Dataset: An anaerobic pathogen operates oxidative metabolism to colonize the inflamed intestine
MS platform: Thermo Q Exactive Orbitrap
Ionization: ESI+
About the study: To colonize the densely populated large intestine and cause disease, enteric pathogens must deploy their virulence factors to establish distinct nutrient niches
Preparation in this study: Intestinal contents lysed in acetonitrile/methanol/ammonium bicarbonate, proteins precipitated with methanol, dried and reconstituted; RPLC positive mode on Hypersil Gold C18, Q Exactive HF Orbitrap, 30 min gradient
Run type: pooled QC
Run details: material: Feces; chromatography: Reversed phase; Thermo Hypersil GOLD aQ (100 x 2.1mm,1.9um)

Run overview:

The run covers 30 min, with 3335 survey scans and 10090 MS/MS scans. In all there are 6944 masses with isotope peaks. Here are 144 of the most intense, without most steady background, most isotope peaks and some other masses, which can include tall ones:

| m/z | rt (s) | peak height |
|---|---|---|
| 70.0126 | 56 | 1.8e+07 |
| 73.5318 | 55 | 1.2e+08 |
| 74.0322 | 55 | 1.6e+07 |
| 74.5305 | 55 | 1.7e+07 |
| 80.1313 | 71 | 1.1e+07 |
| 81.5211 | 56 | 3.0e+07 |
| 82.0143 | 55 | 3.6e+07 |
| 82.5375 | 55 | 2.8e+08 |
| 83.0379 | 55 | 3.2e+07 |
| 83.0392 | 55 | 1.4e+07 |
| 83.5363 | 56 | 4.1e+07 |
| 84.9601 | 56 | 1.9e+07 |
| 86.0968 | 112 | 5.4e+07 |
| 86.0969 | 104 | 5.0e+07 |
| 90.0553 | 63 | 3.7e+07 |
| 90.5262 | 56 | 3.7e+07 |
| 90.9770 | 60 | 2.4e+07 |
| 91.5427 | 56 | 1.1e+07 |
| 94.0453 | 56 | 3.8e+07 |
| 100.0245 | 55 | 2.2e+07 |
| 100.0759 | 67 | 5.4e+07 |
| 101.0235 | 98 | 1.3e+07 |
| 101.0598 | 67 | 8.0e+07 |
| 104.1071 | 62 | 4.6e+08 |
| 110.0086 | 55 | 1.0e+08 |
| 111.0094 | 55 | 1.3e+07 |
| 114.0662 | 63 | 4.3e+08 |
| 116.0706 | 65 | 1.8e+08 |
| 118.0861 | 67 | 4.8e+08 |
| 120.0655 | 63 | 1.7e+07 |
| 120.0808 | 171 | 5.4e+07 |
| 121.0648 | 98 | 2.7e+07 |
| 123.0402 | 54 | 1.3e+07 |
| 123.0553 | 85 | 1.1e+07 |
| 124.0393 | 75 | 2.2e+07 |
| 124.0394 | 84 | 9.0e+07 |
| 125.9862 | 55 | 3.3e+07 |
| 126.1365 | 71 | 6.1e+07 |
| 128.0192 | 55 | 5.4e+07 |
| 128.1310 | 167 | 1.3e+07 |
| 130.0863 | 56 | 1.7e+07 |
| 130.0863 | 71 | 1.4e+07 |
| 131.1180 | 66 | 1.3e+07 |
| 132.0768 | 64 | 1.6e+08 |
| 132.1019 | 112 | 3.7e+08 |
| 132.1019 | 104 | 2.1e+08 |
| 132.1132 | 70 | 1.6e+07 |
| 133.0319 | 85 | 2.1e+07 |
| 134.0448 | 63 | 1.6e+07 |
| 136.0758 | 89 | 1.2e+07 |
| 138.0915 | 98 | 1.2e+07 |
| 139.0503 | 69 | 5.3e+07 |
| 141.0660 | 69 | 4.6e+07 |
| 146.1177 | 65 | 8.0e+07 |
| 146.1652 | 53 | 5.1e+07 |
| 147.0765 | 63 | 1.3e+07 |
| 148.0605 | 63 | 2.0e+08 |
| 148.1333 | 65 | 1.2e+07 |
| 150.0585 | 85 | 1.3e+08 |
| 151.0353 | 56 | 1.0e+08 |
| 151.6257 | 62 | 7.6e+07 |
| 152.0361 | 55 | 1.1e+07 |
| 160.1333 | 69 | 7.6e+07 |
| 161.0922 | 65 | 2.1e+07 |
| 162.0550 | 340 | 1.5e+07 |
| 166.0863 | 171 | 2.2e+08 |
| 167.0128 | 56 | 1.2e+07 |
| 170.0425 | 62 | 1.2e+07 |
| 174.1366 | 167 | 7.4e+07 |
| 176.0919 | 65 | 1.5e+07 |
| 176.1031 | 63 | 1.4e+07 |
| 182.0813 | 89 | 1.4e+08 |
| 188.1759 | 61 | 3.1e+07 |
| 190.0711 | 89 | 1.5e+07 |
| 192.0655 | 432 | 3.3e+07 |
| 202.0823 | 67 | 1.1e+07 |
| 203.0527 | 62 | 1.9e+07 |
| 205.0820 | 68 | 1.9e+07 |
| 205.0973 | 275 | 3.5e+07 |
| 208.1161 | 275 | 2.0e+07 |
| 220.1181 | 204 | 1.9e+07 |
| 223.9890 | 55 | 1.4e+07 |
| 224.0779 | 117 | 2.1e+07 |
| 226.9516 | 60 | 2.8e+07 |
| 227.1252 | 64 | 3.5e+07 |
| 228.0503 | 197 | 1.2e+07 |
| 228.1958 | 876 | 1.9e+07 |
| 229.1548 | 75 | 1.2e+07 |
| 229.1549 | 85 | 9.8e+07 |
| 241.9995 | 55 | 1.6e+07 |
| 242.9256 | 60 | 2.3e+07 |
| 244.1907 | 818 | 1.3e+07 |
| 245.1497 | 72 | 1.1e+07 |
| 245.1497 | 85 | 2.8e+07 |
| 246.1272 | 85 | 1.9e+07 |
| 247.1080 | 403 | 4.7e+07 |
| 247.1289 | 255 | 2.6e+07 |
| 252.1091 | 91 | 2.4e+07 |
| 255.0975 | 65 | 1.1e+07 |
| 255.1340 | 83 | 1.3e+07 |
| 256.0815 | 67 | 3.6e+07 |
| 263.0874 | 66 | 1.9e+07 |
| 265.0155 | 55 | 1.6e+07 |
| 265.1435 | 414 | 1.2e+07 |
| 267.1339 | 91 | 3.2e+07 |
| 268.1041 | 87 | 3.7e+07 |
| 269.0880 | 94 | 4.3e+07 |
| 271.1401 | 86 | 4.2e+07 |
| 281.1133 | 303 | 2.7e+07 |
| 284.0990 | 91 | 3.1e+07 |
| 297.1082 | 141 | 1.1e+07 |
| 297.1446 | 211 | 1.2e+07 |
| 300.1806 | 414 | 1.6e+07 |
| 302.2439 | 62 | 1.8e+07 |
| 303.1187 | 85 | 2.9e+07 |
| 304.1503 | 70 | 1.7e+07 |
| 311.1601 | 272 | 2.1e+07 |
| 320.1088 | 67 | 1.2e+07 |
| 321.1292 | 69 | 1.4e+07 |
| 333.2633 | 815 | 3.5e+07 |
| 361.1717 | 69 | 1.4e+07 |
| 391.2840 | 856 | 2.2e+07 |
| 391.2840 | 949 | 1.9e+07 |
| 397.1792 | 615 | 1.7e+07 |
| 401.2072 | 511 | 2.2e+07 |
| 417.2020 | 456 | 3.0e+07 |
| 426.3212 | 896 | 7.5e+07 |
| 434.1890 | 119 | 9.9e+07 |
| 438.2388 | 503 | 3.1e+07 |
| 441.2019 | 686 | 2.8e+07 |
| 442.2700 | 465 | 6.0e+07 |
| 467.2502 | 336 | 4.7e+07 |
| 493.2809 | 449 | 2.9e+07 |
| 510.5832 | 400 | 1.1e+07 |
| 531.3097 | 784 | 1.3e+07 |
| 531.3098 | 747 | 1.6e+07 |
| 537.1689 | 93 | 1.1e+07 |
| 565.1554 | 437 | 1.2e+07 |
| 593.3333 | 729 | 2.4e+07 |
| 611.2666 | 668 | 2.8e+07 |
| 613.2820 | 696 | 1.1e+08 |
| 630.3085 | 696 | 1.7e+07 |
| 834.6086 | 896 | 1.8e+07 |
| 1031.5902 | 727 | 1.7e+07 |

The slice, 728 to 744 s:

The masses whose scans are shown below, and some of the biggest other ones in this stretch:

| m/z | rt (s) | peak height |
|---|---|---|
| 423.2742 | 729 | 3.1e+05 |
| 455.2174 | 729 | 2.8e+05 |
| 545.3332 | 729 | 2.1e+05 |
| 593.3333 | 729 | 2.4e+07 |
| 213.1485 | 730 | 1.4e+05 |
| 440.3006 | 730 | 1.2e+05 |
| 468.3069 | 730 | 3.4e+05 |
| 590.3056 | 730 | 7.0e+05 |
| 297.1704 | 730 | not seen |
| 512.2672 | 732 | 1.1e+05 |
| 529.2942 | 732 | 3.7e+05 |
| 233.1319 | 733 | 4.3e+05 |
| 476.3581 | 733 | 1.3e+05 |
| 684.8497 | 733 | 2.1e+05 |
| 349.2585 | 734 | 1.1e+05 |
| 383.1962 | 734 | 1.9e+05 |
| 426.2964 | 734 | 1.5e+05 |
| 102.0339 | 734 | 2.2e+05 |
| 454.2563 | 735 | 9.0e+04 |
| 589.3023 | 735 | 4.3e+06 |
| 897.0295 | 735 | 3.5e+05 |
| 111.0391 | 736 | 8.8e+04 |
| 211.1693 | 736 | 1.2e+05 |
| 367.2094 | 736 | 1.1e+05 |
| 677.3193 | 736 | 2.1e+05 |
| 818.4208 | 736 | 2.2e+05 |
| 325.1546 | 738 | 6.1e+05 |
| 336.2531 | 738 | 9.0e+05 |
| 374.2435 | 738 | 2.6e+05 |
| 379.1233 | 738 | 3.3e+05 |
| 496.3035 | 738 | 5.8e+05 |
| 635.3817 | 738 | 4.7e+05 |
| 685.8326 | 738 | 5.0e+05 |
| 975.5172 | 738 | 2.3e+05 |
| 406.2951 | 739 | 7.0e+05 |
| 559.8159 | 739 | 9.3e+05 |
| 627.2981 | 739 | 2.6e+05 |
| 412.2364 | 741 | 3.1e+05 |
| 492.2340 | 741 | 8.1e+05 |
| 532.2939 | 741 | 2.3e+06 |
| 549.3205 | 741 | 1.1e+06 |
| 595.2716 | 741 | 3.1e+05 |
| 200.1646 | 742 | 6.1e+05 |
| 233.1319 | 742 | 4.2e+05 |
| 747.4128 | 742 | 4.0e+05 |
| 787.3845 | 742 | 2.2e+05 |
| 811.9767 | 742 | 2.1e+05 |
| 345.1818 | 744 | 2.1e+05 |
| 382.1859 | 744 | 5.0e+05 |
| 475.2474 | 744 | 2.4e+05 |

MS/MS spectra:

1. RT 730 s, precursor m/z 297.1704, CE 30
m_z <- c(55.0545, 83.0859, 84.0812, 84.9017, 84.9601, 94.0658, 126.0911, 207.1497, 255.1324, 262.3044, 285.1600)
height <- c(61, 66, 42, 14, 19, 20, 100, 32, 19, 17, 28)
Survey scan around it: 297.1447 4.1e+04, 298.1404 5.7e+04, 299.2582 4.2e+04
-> Small ions: 126.0911 C7H12NO+, 84.0812 C5H10N+, 83.0859 C6H11+, 55.0545 C4H7+. Candidate ion formulas, none certain: C17H21N4O+ 0.21. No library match.

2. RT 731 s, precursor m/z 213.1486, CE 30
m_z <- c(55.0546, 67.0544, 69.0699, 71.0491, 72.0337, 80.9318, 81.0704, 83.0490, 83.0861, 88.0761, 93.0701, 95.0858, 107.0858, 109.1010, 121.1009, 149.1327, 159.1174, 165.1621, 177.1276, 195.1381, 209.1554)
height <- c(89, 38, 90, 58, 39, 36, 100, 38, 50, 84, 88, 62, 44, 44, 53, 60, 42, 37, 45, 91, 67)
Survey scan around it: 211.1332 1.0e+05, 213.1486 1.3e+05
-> Ion C12H21O3+, likely [M+H]+ of C12H20O3; structure open. Estimated probability 0.72.
Assigned peaks:
  195.1381 = C12H19O2+ loss of H2O
  177.1276 = C12H17O+ loss of 2 H2O
  159.1174 = C12H15+ loss of 3 H2O
  149.1327 = C11H17+ loss of CH2O2 + H2O
  121.1009 = C9H13+ loss of C3H8O3
  109.1010 = C8H13+
  107.0858 = C8H11+
  95.0858 = C7H11+
  93.0701 = C7H9+
  83.0861 = C6H11+
  83.0490 = C5H7O+
  81.0704 = C6H9+
  71.0491 = C4H7O+
  69.0699 = C5H9+
  67.0544 = C5H7+
  55.0546 = C4H7+
Chance of each structure for C12H20O3 [M+H]+:
  oxacyclotridecane-2,3-dione, O=C1CCCCCCCCCCOC1=O: 9%
  other: 91%

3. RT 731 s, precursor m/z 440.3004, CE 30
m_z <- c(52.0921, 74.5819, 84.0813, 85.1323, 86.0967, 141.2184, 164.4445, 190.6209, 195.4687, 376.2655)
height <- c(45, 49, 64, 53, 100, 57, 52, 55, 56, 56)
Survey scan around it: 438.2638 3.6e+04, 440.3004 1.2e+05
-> Best ion formula, uncertain: C24H42NO6+. Another ion of the same compound would help confirm this. Some main peaks are unassigned, so the spectrum may be mixed.

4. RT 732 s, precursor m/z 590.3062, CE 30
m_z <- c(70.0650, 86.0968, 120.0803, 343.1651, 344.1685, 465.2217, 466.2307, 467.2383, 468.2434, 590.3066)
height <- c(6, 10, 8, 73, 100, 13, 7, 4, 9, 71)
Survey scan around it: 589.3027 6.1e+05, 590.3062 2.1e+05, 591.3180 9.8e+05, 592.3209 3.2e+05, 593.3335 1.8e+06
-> Tentatively C=CC1=C(C)C(CC2=NC(=Cc3[nH]c(CC4NC(=O)C(C)=C4CC)c(C)c3CCC(=O)O)C(CCC(=O)O)=C2C)NC1=O (C33H40N4O6, [M+H]+). Estimated probability 0.57. Likely class: Tetrapyrroles and derivatives. What was isolated is the M+1 isotope of that ion.

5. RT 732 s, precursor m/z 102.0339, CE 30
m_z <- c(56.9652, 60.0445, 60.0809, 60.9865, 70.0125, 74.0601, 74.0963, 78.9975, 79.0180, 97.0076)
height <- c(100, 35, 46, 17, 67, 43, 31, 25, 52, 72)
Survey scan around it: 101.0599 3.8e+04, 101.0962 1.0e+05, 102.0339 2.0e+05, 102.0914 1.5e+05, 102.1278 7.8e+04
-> No formula scored well. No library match. The spectrum may be mixed.

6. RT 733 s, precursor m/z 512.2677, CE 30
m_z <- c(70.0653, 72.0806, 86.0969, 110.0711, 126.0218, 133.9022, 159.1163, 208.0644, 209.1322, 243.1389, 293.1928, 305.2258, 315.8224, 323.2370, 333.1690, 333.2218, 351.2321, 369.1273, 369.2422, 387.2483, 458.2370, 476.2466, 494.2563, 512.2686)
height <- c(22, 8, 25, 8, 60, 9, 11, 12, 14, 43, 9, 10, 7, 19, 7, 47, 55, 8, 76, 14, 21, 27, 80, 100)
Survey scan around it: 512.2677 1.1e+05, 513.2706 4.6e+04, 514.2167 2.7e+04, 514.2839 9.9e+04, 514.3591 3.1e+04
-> Ion C26H42NO7S+, likely [M+H]+ of C26H41NO7S; structure open. Estimated probability 0.78. Likely class: Steroids and steroid derivatives.
Assigned peaks:
  512.2686 = C26H42NO7S+ (precursor)
  494.2563 = C26H40NO6S+ loss of H2O
  476.2466 = C26H38NO5S+ loss of 2 H2O
  458.2370 = C26H36NO4S+ loss of 3 H2O
  369.2422 = C24H33O3+
  351.2321 = C24H31O2+
  333.2218 = C24H29O+
  333.1690 = C19H25O5+
  323.2370 = C23H31O+
  305.2258 = C23H29+
  293.1928 = C18H29OS+
  243.1389 = C16H19O2+
  209.1322 = C16H17+
  208.0644 = C7H14NO4S+
  159.1163 = C12H15+
  126.0218 = C2H8NO3S+
  86.0969 = C5H12N+
  72.0806 = C4H10N+
  70.0653 = C4H8N+

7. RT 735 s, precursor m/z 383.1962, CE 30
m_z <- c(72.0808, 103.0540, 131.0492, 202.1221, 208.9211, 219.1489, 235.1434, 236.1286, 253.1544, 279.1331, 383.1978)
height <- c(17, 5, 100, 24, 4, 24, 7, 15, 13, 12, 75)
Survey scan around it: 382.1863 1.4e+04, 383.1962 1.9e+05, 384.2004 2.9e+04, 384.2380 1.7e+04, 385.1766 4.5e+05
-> Ion C22H27N2O4+, likely [M+H]+ of C22H26N2O4; structure open. Estimated probability 0.97. Likely class: Cinnamic acids and derivatives.
Assigned peaks:
  383.1978 = C22H27N2O4+ (precursor)
  279.1331 = C14H19N2O4+
  253.1544 = C13H21N2O3+
  236.1286 = C13H18NO3+
  235.1434 = C13H19N2O2+
  219.1489 = C13H19N2O+
  202.1221 = C13H16NO+
  131.0492 = C9H7O+
  103.0540 = C8H7+
  72.0808 = C4H10N+
Chance of each structure for C22H26N2O4 [M+H]+:
  O=C(C=Cc1ccccc1)NCCCCNC(=O)CCc1ccc(O)c(O)c1 (in silico): 19%
  other: 81%

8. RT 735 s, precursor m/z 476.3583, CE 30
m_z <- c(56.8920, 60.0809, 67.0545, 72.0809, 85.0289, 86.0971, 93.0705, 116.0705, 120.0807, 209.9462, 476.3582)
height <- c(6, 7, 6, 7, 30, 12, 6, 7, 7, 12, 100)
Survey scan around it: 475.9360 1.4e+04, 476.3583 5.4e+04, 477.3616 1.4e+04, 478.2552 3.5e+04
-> Small ions: 120.0807 C8H10N+, 116.0705 C5H10NO2+, 93.0705 C7H9+, 86.0971 C5H12N+, 85.0289 C4H5O2+, 72.0809 C4H10N+, 67.0545 C5H7+, 60.0809 C3H10N+. No formula scored well. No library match.

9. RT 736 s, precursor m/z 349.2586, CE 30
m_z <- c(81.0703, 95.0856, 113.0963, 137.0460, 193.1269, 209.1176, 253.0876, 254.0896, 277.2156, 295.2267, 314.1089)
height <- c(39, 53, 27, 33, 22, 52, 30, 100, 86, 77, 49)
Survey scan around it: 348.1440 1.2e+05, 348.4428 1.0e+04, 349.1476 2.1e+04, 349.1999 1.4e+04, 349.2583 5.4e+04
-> Ion C18H37O6+, likely [M+H]+ of C18H36O6; structure open.

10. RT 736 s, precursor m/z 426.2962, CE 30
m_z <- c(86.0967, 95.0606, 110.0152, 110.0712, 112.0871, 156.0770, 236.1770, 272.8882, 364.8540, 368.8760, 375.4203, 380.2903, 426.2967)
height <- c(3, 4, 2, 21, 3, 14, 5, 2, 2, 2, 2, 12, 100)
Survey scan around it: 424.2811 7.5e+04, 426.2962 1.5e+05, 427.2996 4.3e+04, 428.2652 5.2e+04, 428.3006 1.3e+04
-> Ion C22H40N3O5+, likely [M+H]+ of C22H39N3O5; structure open. Estimated probability 0.84.
Assigned peaks:
  426.2967 = C22H40N3O5+ (precursor)
  380.2903 = C21H38N3O3+ loss of CH2O2
  236.1770 = C15H24O2+•
  156.0770 = C6H10N3O2+
  112.0871 = C5H10N3+
  110.0712 = C5H8N3+
  95.0606 = C5H7N2+
  86.0967 = C5H12N+
Chance of each structure for C22H39N3O5 [M+H]+:
  O=C(CCCCCCCCC(O)CCCCCCO)NC(Cc1cnc[nH]1)C(=O)O (in silico): 11%
  O=C(CC(O)CCCCCCCCCCCCCO)NC(Cc1c[nH]cn1)C(=O)O (in silico): 6%
  other: 83%

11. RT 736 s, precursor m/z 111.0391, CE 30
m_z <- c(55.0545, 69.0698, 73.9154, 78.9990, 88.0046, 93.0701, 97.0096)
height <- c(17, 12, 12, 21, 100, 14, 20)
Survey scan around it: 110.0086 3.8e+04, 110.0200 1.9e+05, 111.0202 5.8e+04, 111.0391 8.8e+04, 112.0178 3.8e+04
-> No formula scored well. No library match. The spectrum may be mixed.

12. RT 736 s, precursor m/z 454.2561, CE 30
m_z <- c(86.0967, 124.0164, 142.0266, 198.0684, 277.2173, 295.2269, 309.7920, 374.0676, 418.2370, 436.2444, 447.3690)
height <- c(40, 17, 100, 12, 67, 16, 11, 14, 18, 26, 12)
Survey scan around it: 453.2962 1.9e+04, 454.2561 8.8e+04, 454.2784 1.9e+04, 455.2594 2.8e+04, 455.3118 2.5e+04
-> Candidate ion formulas, none certain: C20H41NO8P+ 0.83; C25H37NNaO5+ 0.12. Top candidate: [M+H]+ of C20H40NO8P. Assuming C20H41NO8P+: assigned product ions: 418.2370 C20H37NO6P+, 295.2269 C18H31O3+, 277.2173 C18H29O2+, 142.0266 C2H9NO4P+, 124.0164 C2H7NO3P+, 86.0967 C5H12N+. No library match.

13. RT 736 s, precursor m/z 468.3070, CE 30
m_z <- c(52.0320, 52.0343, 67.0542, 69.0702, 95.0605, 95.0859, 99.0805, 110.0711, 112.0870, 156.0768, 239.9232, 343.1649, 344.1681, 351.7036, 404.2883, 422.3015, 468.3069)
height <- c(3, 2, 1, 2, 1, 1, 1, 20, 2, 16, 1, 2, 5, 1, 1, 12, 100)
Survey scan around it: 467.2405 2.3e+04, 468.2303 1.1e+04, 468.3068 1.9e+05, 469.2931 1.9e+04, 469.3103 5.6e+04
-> Ion C24H42N3O6+, likely [M+H]+ of C24H41N3O6; structure open. Estimated probability 0.90. Likely class: Carboxylic acids and derivatives.
Assigned peaks:
  468.3069 = C24H42N3O6+ (precursor)
  422.3015 = C23H40N3O4+ loss of CH2O2
  156.0768 = C6H10N3O2+
  112.0870 = C5H10N3+
  110.0711 = C5H8N3+
  99.0805 = C6H11O+
  95.0859 = C7H11+
  95.0605 = C5H7N2+
  69.0702 = C5H9+
  67.0542 = C5H7+

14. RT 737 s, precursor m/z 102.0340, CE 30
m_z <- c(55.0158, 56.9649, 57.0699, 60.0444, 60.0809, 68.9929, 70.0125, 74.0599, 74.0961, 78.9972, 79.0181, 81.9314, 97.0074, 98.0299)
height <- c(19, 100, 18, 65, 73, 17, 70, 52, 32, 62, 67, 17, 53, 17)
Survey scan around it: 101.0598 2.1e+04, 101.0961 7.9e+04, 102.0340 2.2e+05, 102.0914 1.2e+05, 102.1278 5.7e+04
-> No formula scored well. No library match. The spectrum may be mixed.

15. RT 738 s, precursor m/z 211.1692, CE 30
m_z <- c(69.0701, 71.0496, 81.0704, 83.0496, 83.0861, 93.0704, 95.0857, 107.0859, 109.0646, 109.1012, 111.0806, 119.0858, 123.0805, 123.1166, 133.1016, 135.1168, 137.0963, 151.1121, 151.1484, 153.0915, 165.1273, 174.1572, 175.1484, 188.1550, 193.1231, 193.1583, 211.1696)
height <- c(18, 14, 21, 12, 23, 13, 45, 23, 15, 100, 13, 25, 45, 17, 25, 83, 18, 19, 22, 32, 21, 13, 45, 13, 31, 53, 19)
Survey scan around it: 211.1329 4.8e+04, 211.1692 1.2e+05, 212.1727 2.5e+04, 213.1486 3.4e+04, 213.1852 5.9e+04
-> Ion C13H23O2+, likely [M+H]+ of C13H22O2; structure open. Estimated probability 0.80.
Assigned peaks:
  211.1696 = C13H23O2+ (precursor)
  193.1583 = C13H21O+ loss of H2O
  175.1484 = C13H19+ loss of 2 H2O
  165.1273 = C11H17O+ loss of C2H6O
  153.0915 = C9H13O2+ loss of C4H10
  151.1484 = C11H19+ loss of C2H4O2
  151.1121 = C10H15O+ loss of C3H8O
  137.0963 = C9H13O+ loss of C4H10O
  135.1168 = C10H15+ loss of C3H8O2
  133.1016 = C10H13+
  123.1166 = C9H15+ loss of C4H8O2
  123.0805 = C8H11O+ loss of C5H12O
  111.0806 = C7H11O+
  109.1012 = C8H13+
  109.0646 = C7H9O+
  107.0859 = C8H11+
  95.0857 = C7H11+
  93.0704 = C7H9+
  83.0861 = C6H11+
  83.0496 = C5H7O+
  81.0704 = C6H9+
  71.0496 = C4H7O+
  69.0701 = C5H9+

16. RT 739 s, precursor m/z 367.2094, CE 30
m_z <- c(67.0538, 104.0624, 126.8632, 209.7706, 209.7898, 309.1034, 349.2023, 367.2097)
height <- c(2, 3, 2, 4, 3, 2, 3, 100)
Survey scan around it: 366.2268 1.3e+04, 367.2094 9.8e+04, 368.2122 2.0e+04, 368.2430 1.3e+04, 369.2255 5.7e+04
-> Composition C18H32NaO6+; not identified further. Another ion of the same compound would help confirm this.

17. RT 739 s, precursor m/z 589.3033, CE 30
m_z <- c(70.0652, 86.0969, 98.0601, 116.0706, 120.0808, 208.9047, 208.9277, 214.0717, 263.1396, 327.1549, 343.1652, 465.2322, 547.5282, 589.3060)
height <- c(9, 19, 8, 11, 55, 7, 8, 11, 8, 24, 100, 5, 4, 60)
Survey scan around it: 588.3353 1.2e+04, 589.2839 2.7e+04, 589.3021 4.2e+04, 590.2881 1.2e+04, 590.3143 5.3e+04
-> Tentatively C=CC1=C(C)C(CC2=NC(=Cc3[nH]c(CC4NC(=O)C(C)=C4CC)c(C)c3CCC(=O)O)C(CCC(=O)O)=C2C)NC1=O (C33H40N4O6, [M+H]+). Estimated probability 0.57. Likely class: Tetrapyrroles and derivatives. A better scan would help confirm this.
Assigned peaks:
  589.3060 = C33H41N4O6+ (precursor)
  343.1652 = C19H23N2O4+
  327.1549 = C15H23N2O6+
  263.1396 = C14H19N2O3+
  214.0717 = C9H12NO5+
  120.0808 = C8H10N+
  116.0706 = C5H10NO2+
  98.0601 = C5H8NO+
  86.0969 = C5H12N+
  70.0652 = C4H8N+
Chance of each structure for C33H40N4O6 [M+H]+:
  C=CC1=C(C)C(CC2=NC(=Cc3[nH]c(CC4NC(=O)C(C)=C4CC)c(C)c3CCC(=O)O)C(CCC(=O)O)=C2C)NC1=O: 57%
  other: 43%

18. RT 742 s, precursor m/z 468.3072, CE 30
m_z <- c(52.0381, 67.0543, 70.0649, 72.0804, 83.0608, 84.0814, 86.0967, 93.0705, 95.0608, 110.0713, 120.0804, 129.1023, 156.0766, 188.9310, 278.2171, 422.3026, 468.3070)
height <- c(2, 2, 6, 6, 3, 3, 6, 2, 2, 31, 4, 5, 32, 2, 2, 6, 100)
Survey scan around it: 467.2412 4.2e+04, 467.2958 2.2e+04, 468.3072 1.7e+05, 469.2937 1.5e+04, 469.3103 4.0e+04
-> Best formula C24H41N3O6 as [M+H]+; not identified further.
Assigned peaks:
  468.3070 = C24H42N3O6+ (precursor)
  422.3026 = C23H40N3O4+ loss of CH2O2
  156.0766 = C6H10N3O2+
  129.1023 = C6H13N2O+
  120.0804 = C8H10N+
  110.0713 = C5H8N3+
  95.0608 = C5H7N2+
  93.0705 = C7H9+
  86.0967 = C5H12N+
  84.0814 = C5H10N+
  83.0608 = C4H7N2+
  72.0804 = C4H10N+
  70.0649 = C4H8N+
  67.0543 = C5H7+

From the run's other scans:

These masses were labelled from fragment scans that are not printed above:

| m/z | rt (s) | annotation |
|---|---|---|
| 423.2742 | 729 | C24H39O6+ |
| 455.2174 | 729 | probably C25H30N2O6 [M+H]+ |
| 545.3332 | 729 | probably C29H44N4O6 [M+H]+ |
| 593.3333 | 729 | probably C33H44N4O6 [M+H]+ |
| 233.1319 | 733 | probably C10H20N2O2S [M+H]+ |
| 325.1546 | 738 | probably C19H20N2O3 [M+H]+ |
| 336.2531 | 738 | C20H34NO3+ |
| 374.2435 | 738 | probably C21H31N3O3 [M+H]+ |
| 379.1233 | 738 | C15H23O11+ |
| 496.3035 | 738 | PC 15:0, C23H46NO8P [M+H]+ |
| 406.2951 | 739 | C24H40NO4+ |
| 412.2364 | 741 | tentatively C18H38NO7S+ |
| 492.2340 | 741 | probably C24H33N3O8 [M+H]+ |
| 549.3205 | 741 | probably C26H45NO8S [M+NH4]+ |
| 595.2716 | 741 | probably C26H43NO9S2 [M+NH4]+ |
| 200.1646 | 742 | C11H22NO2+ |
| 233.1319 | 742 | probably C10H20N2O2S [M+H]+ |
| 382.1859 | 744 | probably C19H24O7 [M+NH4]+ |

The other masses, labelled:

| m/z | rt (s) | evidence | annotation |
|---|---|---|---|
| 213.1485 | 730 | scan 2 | probably C12H20O3 [M+H]+ |
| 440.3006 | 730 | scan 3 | tentatively C24H42NO6+ (the spectrum may be mixed) |
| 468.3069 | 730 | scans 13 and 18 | probably C24H41N3O6 [M+H]+ |
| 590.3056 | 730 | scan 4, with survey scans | probably an isotope peak of 589.3019 |
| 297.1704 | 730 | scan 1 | unknown |
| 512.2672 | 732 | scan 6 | probably C26H41NO7S [M+H]+ |
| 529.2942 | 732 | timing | probably [M+NH4]+ of the molecule that gives 512.2672 (C26H41NO7S) |
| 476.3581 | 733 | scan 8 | unknown |
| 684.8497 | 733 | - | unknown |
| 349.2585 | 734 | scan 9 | probably C18H36O6 [M+H]+ |
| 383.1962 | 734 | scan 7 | probably C22H26N2O4 [M+H]+ |
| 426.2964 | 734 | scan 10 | probably C22H39N3O5 [M+H]+ |
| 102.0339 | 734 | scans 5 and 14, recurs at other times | unknown (perhaps background, or a peak's tail) |
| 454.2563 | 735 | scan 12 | unknown |
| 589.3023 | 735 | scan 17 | tentatively C=CC1=C(C)C(CC2=NC(=Cc3[nH]c(CC4NC(=O)C(C)=C4CC)c(C)c3CCC(=O)O)C(CCC(=O)O)=C2C)NC1=O, C33H40N4O6 [M+H]+ |
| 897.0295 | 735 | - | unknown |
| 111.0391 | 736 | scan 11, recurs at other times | unknown (perhaps background, or a peak's tail) |
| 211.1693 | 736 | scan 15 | probably C13H22O2 [M+H]+ |
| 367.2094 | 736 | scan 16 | probably C18H32NaO6+ |
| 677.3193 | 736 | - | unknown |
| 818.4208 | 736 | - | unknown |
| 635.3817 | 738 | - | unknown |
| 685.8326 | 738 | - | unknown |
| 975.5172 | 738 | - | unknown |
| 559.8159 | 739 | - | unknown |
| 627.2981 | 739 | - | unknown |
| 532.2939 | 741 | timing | probably [M+H]+ of the molecule that gives 549.3205 (C26H45NO8S) |
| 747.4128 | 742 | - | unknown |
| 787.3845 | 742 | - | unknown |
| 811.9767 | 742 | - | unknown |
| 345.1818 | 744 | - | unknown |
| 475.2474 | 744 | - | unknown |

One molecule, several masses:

- At 732 s, 2 masses probably come from one molecule, C26H41NO7S: 512.2672 [M+H]+ and 529.2942 [M+NH4]+.
- At 741 s, 2 masses probably come from one molecule, C26H45NO8S: 549.3205 [M+NH4]+ and 532.2939 [M+H]+.